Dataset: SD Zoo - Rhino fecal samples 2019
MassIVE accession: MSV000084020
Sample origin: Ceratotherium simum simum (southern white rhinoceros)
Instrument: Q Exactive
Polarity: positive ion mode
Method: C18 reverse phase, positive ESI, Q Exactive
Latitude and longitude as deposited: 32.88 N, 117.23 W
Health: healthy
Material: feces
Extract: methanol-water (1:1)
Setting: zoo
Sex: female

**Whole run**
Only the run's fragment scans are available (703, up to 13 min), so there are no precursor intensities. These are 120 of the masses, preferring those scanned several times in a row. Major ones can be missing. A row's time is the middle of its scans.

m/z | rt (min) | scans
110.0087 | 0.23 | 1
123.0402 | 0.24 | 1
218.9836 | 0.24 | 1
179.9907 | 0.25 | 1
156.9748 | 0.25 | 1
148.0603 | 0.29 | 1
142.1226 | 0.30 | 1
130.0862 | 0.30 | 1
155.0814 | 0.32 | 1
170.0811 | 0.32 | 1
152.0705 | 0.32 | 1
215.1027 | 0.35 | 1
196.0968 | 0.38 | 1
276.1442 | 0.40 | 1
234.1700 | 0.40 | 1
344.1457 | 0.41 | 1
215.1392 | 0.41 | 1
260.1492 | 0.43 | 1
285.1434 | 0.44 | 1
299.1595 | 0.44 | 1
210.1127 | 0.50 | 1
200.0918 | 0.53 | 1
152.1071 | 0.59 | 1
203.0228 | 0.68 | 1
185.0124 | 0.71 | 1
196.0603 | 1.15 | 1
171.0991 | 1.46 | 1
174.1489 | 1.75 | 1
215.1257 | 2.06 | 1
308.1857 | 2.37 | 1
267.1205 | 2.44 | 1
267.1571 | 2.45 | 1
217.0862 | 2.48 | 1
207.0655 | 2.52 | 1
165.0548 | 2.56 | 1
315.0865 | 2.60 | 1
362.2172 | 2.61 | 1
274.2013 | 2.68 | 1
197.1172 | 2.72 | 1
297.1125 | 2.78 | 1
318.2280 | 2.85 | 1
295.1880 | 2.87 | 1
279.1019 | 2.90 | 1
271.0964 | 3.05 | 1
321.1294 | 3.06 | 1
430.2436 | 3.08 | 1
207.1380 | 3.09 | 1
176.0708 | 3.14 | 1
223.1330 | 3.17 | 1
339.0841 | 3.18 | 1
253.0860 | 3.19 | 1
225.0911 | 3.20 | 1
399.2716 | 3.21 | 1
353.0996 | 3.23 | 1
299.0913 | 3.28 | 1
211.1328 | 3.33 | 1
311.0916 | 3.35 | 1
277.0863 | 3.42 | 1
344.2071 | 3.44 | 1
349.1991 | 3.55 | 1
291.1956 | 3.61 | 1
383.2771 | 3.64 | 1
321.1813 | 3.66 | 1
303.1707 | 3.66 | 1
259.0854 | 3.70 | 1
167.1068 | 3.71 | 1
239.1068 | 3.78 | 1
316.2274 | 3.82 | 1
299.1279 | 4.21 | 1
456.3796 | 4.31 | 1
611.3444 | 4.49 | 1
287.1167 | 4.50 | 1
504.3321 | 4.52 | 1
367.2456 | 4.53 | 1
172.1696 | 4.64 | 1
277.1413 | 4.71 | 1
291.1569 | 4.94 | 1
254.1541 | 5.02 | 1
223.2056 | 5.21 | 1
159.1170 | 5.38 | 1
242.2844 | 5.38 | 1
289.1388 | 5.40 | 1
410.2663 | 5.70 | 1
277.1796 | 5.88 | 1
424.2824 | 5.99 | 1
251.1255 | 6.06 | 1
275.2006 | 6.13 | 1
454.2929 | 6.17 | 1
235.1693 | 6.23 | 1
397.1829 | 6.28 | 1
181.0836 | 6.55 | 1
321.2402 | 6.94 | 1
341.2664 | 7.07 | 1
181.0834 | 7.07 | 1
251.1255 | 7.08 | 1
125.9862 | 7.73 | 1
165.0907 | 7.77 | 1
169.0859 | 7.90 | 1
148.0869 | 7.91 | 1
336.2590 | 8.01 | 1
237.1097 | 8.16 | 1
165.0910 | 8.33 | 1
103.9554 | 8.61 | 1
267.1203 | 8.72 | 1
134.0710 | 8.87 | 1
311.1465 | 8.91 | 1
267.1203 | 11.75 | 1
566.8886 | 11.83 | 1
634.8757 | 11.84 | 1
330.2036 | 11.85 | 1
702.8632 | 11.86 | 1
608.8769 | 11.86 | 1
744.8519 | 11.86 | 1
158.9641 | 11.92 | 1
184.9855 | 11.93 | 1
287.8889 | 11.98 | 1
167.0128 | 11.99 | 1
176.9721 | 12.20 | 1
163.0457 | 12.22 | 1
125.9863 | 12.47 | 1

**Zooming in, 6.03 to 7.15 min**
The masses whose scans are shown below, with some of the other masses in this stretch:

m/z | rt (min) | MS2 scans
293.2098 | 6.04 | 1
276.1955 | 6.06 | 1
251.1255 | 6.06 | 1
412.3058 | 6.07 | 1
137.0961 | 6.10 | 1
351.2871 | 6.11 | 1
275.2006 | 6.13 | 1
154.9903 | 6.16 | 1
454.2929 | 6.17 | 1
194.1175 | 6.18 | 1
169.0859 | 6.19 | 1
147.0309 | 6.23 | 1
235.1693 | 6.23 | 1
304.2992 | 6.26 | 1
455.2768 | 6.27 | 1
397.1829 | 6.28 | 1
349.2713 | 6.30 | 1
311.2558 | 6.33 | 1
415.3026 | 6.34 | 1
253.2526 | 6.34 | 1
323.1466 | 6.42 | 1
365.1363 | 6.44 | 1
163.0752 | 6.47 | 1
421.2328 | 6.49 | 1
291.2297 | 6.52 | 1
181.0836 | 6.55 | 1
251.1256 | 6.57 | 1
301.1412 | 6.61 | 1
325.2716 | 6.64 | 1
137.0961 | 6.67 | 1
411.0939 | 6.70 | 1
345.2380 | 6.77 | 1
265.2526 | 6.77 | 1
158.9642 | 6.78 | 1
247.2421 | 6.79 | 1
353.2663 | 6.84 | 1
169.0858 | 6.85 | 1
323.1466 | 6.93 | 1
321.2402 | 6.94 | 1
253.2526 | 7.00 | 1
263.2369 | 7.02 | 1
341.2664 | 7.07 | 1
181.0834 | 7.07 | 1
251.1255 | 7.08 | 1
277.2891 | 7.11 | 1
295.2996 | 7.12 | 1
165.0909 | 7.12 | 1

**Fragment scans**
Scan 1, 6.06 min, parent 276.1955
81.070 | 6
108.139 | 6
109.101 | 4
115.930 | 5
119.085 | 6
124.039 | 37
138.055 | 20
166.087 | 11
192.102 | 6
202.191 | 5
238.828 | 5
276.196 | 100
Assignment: Ion C17H26NO2+, likely [M+H]+ of C17H25NO2; structure open.
Structure candidates for C17H25NO2 [M+H]+, most likely first: CCC1Oc2cc[nH]c(=O)c2C2C(C)CC(C)CC12C (0.19); CC1CC(C)C2c3c(ccn(O)c3=O)CC(C)C2(C)C1 (0.09); other (0.72)
Fragment ions: 81.070 C6H9+ (C11H17NO2 lost); 109.101 C8H13+ (C9H13NO2 lost); 119.085 C9H11+ (C8H15NO2 lost); 124.039 C6H6NO2+ (C11H20 lost); 138.055 C7H8NO2+ (C10H18 lost); 166.087 C9H12NO2+ (C8H14 lost); 192.102 C11H14NO2+ (C6H12 lost); 276.196 C17H26NO2+ precursor

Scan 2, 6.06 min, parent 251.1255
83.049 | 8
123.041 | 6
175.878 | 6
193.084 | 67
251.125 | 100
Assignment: Composition C12H20NaO4+; not identified further.
Fragment ions: 83.049 C5H7O+ (C7H13NaO3 lost); 123.041 C5H8NaO2+ (C7H12O2 lost); 193.084 C9H14NaO3+ (C3H6O lost); 251.125 C12H20NaO4+ precursor

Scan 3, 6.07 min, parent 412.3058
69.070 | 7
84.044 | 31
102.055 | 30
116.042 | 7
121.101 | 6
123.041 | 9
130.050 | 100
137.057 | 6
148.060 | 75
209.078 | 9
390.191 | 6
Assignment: A weak lead: FA 18:1 amide of glutamic acid, C23H41NO5, [M+H]+.
Fragment ions: 69.070 C5H9+; 84.044 C4H6NO+; 102.055 C4H8NO2+; 121.101 C9H13+; 130.050 C5H8NO3+; 148.060 C5H10NO4+

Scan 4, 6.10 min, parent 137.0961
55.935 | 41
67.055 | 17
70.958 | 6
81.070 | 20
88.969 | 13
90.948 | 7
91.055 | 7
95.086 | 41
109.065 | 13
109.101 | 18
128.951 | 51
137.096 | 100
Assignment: Composition C9H13O+; not identified further.

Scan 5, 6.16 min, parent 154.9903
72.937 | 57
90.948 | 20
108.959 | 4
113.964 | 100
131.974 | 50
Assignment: Reads as inorganic or metal-containing ion.

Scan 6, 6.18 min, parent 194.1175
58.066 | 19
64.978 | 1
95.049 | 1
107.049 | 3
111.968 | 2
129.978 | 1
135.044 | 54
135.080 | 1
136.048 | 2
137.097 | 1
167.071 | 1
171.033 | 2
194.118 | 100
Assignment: [M]+ of C11H16NO2; best candidate, uncertain: (4-carboxyphenyl)methyl-trimethylazanium, C[N+](C)(C)Cc1ccc(C(=O)O)cc1.
Structure candidates for C11H16NO2 [M]+, most likely first: (4-carboxyphenyl)methyl-trimethylazanium, C[N+](C)(C)Cc1ccc(C(=O)O)cc1 (0.57); (3-carboxyphenyl)methyl-trimethylazanium, C[N+](C)(C)Cc1cccc(C(=O)O)c1 (0.06); other (0.37)
Fragment ions: 58.066 C3H8N+ (C8H8O2 lost); 107.049 C7H7O+ (C4H9NO lost); 135.044 C8H7O2+ (C3H9N lost); 194.118 C11H16NO2+ precursor

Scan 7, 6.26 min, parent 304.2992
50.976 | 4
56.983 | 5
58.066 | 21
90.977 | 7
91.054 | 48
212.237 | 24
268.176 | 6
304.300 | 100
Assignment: Benzododecinium, CCCCCCCCCCCC[N+](C)(C)Cc1ccccc1 or a close isomer (C21H38N, [M]+). Class: Benzene and substituted derivatives.
Fragment ions: 58.066 C3H8N+; 91.054 C7H7+; 212.237 C14H30N+ (C7H8 lost); 304.300 C21H38N+ precursor

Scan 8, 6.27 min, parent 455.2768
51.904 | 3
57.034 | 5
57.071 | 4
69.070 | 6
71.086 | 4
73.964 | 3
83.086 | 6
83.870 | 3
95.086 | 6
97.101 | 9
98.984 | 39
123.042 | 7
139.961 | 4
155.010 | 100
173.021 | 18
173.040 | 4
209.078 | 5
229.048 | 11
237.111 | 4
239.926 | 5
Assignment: Composition C21H44O8P+; not identified further. Class: Glycerophospholipids.
Fragment ions: 57.034 C3H5O+; 57.071 C4H9+; 69.070 C5H9+; 71.086 C5H11+; 83.086 C6H11+; 95.086 C7H11+; 97.101 C7H13+; 98.984 H4O4P+; 155.010 C3H8O5P+; 173.021 C3H10O6P+; 229.048 C6H14O7P+

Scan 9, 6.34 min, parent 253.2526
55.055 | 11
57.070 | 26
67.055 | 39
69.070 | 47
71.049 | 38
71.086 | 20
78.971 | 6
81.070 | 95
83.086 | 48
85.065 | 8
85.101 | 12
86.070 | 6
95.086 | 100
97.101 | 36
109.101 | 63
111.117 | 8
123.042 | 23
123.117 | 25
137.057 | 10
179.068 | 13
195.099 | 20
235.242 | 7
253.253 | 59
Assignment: Composition C17H33O+; not identified further.
Fragment ions: 55.055 C4H7+ (C13H26O lost); 57.070 C4H9+ (C13H24O lost); 67.055 C5H7+ (C12H26O lost); 69.070 C5H9+ (C12H24O lost); 71.049 C4H7O+ (C13H26 lost); 71.086 C5H11+ (C12H22O lost); 81.070 C6H9+ (C11H24O lost); 83.086 C6H11+ (C11H22O lost); 85.065 C5H9O+ (C12H24 lost); 85.101 C6H13+ (C11H20O lost); 95.086 C7H11+ (C10H22O lost); 97.101 C7H13+ (C10H20O lost); 109.101 C8H13+ (C9H20O lost); 111.117 C8H15+ (C9H18O lost); 123.117 C9H15+ (C8H18O lost); 235.242 C17H31+ (H2O lost); 253.253 C17H33O+ precursor

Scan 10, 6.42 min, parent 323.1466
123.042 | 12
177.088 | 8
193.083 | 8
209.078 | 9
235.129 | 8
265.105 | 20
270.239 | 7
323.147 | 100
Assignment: Ion C15H24NaO6+, likely [M+Na]+ of C15H24O6; structure open.
Fragment ions: 123.042 C5H8NaO2+; 177.088 C9H14NaO2+ (C6H10O4 lost); 193.083 C9H14NaO3+ (C6H10O3 lost); 209.078 C9H14NaO4+ (C6H10O2 lost); 265.105 C12H18NaO5+ (C3H6O lost); 323.147 C15H24NaO6+ precursor

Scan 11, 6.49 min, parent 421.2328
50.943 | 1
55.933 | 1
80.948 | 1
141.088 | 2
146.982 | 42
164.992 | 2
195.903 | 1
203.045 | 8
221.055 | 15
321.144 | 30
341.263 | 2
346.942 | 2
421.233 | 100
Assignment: Ion C18H39NaO7P+, likely [M+Na]+ of C18H39O7P; structure open. Class: Organic phosphoric acids and derivatives.
Structure candidates for C18H39O7P [M+Na]+, most likely first: Tri(butoxyethyl)phosphate, CCCCOCCOP(=O)(OCCOCCCC)OCCOCCCC (0.17); other (0.83)
Fragment ions: 141.088 C6H14NaO2+; 146.982 C2H5NaO4P+; 203.045 C6H13NaO4P+; 221.055 C6H15NaO5P+; 321.144 C12H27NaO6P+ (C6H12O lost); 421.233 C18H39NaO7P+ precursor

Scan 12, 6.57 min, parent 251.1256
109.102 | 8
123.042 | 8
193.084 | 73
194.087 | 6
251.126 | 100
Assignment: Composition C12H20NaO4+; not identified further.
Fragment ions: 109.102 C8H13+ (C4H7NaO4 lost); 123.042 C5H8NaO2+ (C7H12O2 lost); 193.084 C9H14NaO3+ (C3H6O lost); 251.126 C12H20NaO4+ precursor

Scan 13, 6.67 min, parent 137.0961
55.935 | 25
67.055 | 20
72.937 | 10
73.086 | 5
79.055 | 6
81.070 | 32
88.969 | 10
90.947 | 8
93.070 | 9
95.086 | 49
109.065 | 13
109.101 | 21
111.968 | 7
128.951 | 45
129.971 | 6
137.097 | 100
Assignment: Composition C9H13O+; not identified further.
Fragment ions: 67.055 C5H7+ (C4H6O lost); 79.055 C6H7+ (C3H6O lost); 81.070 C6H9+ (C3H4O lost); 93.070 C7H9+ (C2H4O lost); 95.086 C7H11+ (C2H2O lost); 109.065 C7H9O+ (C2H4 lost); 109.101 C8H13+ (CO lost); 137.097 C9H13O+ precursor

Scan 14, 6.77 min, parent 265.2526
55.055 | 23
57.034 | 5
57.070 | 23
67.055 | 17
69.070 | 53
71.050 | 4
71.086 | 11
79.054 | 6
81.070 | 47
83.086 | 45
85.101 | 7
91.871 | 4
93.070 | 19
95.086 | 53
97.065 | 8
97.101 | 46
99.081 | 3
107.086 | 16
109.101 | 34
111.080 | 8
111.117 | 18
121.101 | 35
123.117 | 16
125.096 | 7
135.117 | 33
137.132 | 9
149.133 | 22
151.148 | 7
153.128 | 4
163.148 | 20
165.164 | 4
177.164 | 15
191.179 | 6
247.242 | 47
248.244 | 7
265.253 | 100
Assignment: FA 18:1, C18H34O2, [M+H-H2O]+ (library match). Double-bond position and branching are not determined. Belongs to fatty acid.
Fragment ions: 55.055 C4H7+; 57.034 C3H5O+; 57.070 C4H9+; 67.055 C5H7+ (C13H26O lost); 69.070 C5H9+ (C13H24O lost); 71.050 C4H7O+ (C14H26 lost); 71.086 C5H11+ (C13H22O lost); 79.054 C6H7+ (C12H26O lost); 81.070 C6H9+ (C12H24O lost); 83.086 C6H11+ (C12H22O lost); 85.101 C6H13+ (C12H20O lost); 93.070 C7H9+ (C11H24O lost); 95.086 C7H11+ (C11H22O lost); 97.065 C6H9O+ (C12H24 lost); 97.101 C7H13+ (C11H20O lost); 99.081 C6H11O+ (C12H22 lost); 107.086 C8H11+ (C10H22O lost); 109.101 C8H13+ (C10H20O lost); 111.080 C7H11O+ (C11H22 lost); 111.117 C8H15+ (C10H18O lost); 121.101 C9H13+ (C9H20O lost); 123.117 C9H15+ (C9H18O lost); 125.096 C8H13O+ (C10H20 lost); 135.117 C10H15+ (C8H18O lost); 137.132 C10H17+ (C8H16O lost); 149.133 C11H17+ (C7H16O lost); 151.148 C11H19+ (C7H14O lost); 153.128 C10H17O+ (C8H16 lost); 163.148 C12H19+ (C6H14O lost); 165.164 C12H21+ (C6H12O lost); 177.164 C13H21+ (C5H12O lost); 191.179 C14H23+ (C4H10O lost); 247.242 C18H31+ (H2O lost); 265.253 C18H33O+ precursor

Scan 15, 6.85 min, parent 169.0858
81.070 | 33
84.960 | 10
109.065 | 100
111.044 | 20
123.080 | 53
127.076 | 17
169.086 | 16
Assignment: Ion C9H13O3+, likely [M+H]+ of C9H12O3; structure open.
Structure candidates for C9H12O3 [M+H]+, most likely first: 3-methyl-2-(3-oxobutyl)-2H-furan-5-one, CC(=O)CCC1OC(=O)C=C1C (0.18); 3,5-dimethyl-5-(2-oxopropyl)furan-2-one, CC(=O)CC1(C)C=C(C)C(=O)O1 (0.14); CC(=O)CCC1=C(C)COC1=O (in silico) (0.07); CC(=O)CC1OC(=O)C(C)=C1C (in silico) (0.03); other (0.58)
Fragment ions: 81.070 C6H9+ (C3H4O3 lost); 109.065 C7H9O+ (C2H4O2 lost); 111.044 C6H7O2+ (C3H6O lost); 123.080 C8H11O+ (CH2O2 lost); 127.076 C7H11O2+ (C2H2O lost); 169.086 C9H13O3+ precursor

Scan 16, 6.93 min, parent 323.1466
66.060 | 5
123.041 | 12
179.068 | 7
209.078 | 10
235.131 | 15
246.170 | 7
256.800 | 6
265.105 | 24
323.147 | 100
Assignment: Ion C15H24NaO6+, likely [M+Na]+ of C15H24O6; structure open.
Structure candidates for C15H24O6 [M+Na]+, most likely first: C=CCOC1C(C2COC(C)(C)O2)OC2OC(C)(C)OC21 (0.06); C=CCC1(O)C(C2COC(C)(C)O2)OC2OC(C)(C)OC21 (0.06); C=CC1(O)C2OC(C)(C)OC2OC1(C)C1COC(C)(C)O1 (0.03); other (0.85)
Fragment ions: 123.041 C5H8NaO2+; 179.068 C8H12NaO3+ (C7H12O3 lost); 209.078 C9H14NaO4+ (C6H10O2 lost); 235.131 C12H20NaO3+ (C3H4O3 lost); 265.105 C12H18NaO5+ (C3H6O lost); 323.147 C15H24NaO6+ precursor

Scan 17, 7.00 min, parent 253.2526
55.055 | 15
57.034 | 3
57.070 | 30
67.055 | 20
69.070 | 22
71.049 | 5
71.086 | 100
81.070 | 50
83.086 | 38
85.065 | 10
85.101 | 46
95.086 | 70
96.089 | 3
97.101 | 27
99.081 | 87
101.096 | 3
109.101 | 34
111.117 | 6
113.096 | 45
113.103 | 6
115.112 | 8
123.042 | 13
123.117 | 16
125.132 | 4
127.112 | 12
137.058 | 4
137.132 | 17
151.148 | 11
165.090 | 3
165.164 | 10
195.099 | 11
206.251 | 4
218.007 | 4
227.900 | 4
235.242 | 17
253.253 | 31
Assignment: Composition C17H33O+; not identified further.
Fragment ions: 55.055 C4H7+ (C13H26O lost); 57.070 C4H9+ (C13H24O lost); 67.055 C5H7+ (C12H26O lost); 69.070 C5H9+ (C12H24O lost); 71.049 C4H7O+ (C13H26 lost); 71.086 C5H11+ (C12H22O lost); 81.070 C6H9+ (C11H24O lost); 83.086 C6H11+ (C11H22O lost); 85.065 C5H9O+ (C12H24 lost); 85.101 C6H13+ (C11H20O lost); 95.086 C7H11+ (C10H22O lost); 97.101 C7H13+ (C10H20O lost); 99.081 C6H11O+ (C11H22 lost); 109.101 C8H13+ (C9H20O lost); 111.117 C8H15+ (C9H18O lost); 113.096 C7H13O+ (C10H20 lost); 115.112 C7H15O+ (C10H18 lost); 123.117 C9H15+ (C8H18O lost); 125.132 C9H17+ (C8H16O lost); 127.112 C8H15O+ (C9H18 lost); 137.132 C10H17+ (C7H16O lost); 151.148 C11H19+ (C6H14O lost); 165.164 C12H21+ (C5H12O lost); 235.242 C17H31+ (H2O lost); 253.253 C17H33O+ precursor

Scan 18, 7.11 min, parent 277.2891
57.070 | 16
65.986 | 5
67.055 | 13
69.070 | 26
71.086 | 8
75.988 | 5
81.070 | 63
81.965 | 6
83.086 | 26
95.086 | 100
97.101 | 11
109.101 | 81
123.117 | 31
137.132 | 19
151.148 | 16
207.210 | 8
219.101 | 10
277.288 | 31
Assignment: Composition C20H37+; not identified further.
Structure candidates for C20H38O [M+H-H2O]+, most likely first: 3,11,15-trimethyl-7-methylidenehexadec-2-en-1-ol, C=C(CCCC(C)=CCO)CCCC(C)CCCC(C)C (0.07); 3,7,11,15-tetramethylhexadec-1-yn-3-ol, C#CC(C)(O)CCCC(C)CCCC(C)CCCC(C)C (0.04); 2,6,11,15-tetramethylhexadeca-2,6-dien-8-ol, CC(C)=CCCC(C)=CC(O)CCC(C)CCCC(C)C (0.04); other (0.85)
Fragment ions: 57.070 C4H9+; 67.055 C5H7+; 69.070 C5H9+; 71.086 C5H11+; 81.070 C6H9+ (C14H28 lost); 83.086 C6H11+ (C14H26 lost); 95.086 C7H11+ (C13H26 lost); 97.101 C7H13+ (C13H24 lost); 109.101 C8H13+ (C12H24 lost); 123.117 C9H15+ (C11H22 lost); 137.132 C10H17+ (C10H20 lost); 151.148 C11H19+ (C9H18 lost); 207.210 C15H27+ (C5H10 lost); 277.288 C20H37+ precursor

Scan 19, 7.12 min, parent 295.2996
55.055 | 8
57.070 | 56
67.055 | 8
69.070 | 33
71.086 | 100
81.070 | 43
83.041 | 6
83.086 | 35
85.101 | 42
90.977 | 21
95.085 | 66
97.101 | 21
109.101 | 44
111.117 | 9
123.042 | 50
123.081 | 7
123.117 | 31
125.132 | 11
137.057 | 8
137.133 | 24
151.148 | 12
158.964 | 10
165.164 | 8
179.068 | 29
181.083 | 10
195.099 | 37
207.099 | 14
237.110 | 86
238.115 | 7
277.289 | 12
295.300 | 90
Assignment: Composition C20H39O+; not identified further.
Fragment ions: 55.055 C4H7+; 57.070 C4H9+; 67.055 C5H7+; 69.070 C5H9+; 71.086 C5H11+; 81.070 C6H9+; 83.086 C6H11+; 85.101 C6H13+; 95.085 C7H11+; 97.101 C7H13+ (C13H26O lost); 109.101 C8H13+ (C12H26O lost); 111.117 C8H15+ (C12H24O lost); 123.117 C9H15+ (C11H24O lost); 125.132 C9H17+ (C11H22O lost); 137.133 C10H17+ (C10H22O lost); 151.148 C11H19+ (C9H20O lost); 165.164 C12H21+ (C8H18O lost); 277.289 C20H37+ (H2O lost); 295.300 C20H39O+ precursor

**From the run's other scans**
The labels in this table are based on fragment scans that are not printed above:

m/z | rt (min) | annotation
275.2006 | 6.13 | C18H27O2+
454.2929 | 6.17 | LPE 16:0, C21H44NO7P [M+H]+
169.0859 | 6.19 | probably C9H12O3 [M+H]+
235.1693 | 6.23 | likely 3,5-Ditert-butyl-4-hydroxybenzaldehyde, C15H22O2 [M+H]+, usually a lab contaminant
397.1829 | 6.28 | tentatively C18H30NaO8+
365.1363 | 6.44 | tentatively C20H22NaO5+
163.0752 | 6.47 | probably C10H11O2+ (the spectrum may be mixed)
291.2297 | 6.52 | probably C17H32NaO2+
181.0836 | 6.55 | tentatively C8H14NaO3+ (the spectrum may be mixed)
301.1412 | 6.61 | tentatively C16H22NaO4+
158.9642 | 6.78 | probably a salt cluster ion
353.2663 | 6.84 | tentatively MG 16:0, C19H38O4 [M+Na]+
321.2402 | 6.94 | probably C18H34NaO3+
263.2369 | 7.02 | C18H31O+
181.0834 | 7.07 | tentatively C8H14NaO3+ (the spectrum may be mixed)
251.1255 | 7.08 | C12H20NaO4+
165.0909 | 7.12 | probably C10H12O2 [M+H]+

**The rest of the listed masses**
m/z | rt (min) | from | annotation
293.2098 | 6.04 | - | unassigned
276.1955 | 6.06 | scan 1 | probably C17H25NO2 [M+H]+
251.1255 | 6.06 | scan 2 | C12H20NaO4+
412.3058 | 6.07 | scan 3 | tentatively FA 18:1 amide of glutamic acid, C23H41NO5 [M+H]+
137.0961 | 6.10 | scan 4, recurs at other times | probably C9H13O+ (perhaps background, or a peak's tail)
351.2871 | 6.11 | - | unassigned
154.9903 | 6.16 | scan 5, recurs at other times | probably an inorganic or metal-containing ion (perhaps background, or a peak's tail)
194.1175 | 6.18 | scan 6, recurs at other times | tentatively (4-carboxyphenyl)methyl-trimethylazanium, C11H16NO2 [M]+, usually a lab contaminant (perhaps background, or a peak's tail)
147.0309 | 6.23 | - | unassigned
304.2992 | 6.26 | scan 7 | Benzododecinium or an isomer, C21H38N [M]+, usually a lab contaminant
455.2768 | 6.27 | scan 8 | C21H44O8P+
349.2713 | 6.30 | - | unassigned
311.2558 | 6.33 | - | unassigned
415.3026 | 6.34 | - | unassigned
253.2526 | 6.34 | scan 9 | C17H33O+
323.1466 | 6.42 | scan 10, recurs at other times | probably C15H24O6 [M+Na]+ (perhaps background, or a peak's tail)
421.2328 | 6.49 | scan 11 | probably C18H39O7P [M+Na]+
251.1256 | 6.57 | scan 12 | C12H20NaO4+
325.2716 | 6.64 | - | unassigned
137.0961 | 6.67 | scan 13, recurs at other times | C9H13O+ (perhaps background, or a peak's tail)
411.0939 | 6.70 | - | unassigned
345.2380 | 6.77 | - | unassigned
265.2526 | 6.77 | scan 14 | putatively FA 18:1, C18H34O2 [M+H-H2O]+
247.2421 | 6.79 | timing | probably [M+H-2H2O]+ of the molecule that gives 265.2526 (putatively FA 18:1)
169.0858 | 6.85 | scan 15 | probably C9H12O3 [M+H]+
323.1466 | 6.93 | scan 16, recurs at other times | probably C15H24O6 [M+Na]+ (perhaps background, or a peak's tail)
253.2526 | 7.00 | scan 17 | C17H33O+
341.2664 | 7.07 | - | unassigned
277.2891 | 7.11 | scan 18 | C20H37+
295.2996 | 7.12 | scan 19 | C20H39O+

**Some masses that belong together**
- At 6.77 min, 2 masses probably come from one molecule, putatively FA 18:1 (C18H34O2): 265.2526 [M+H-H2O]+ and 247.2421 [M+H-2H2O]+.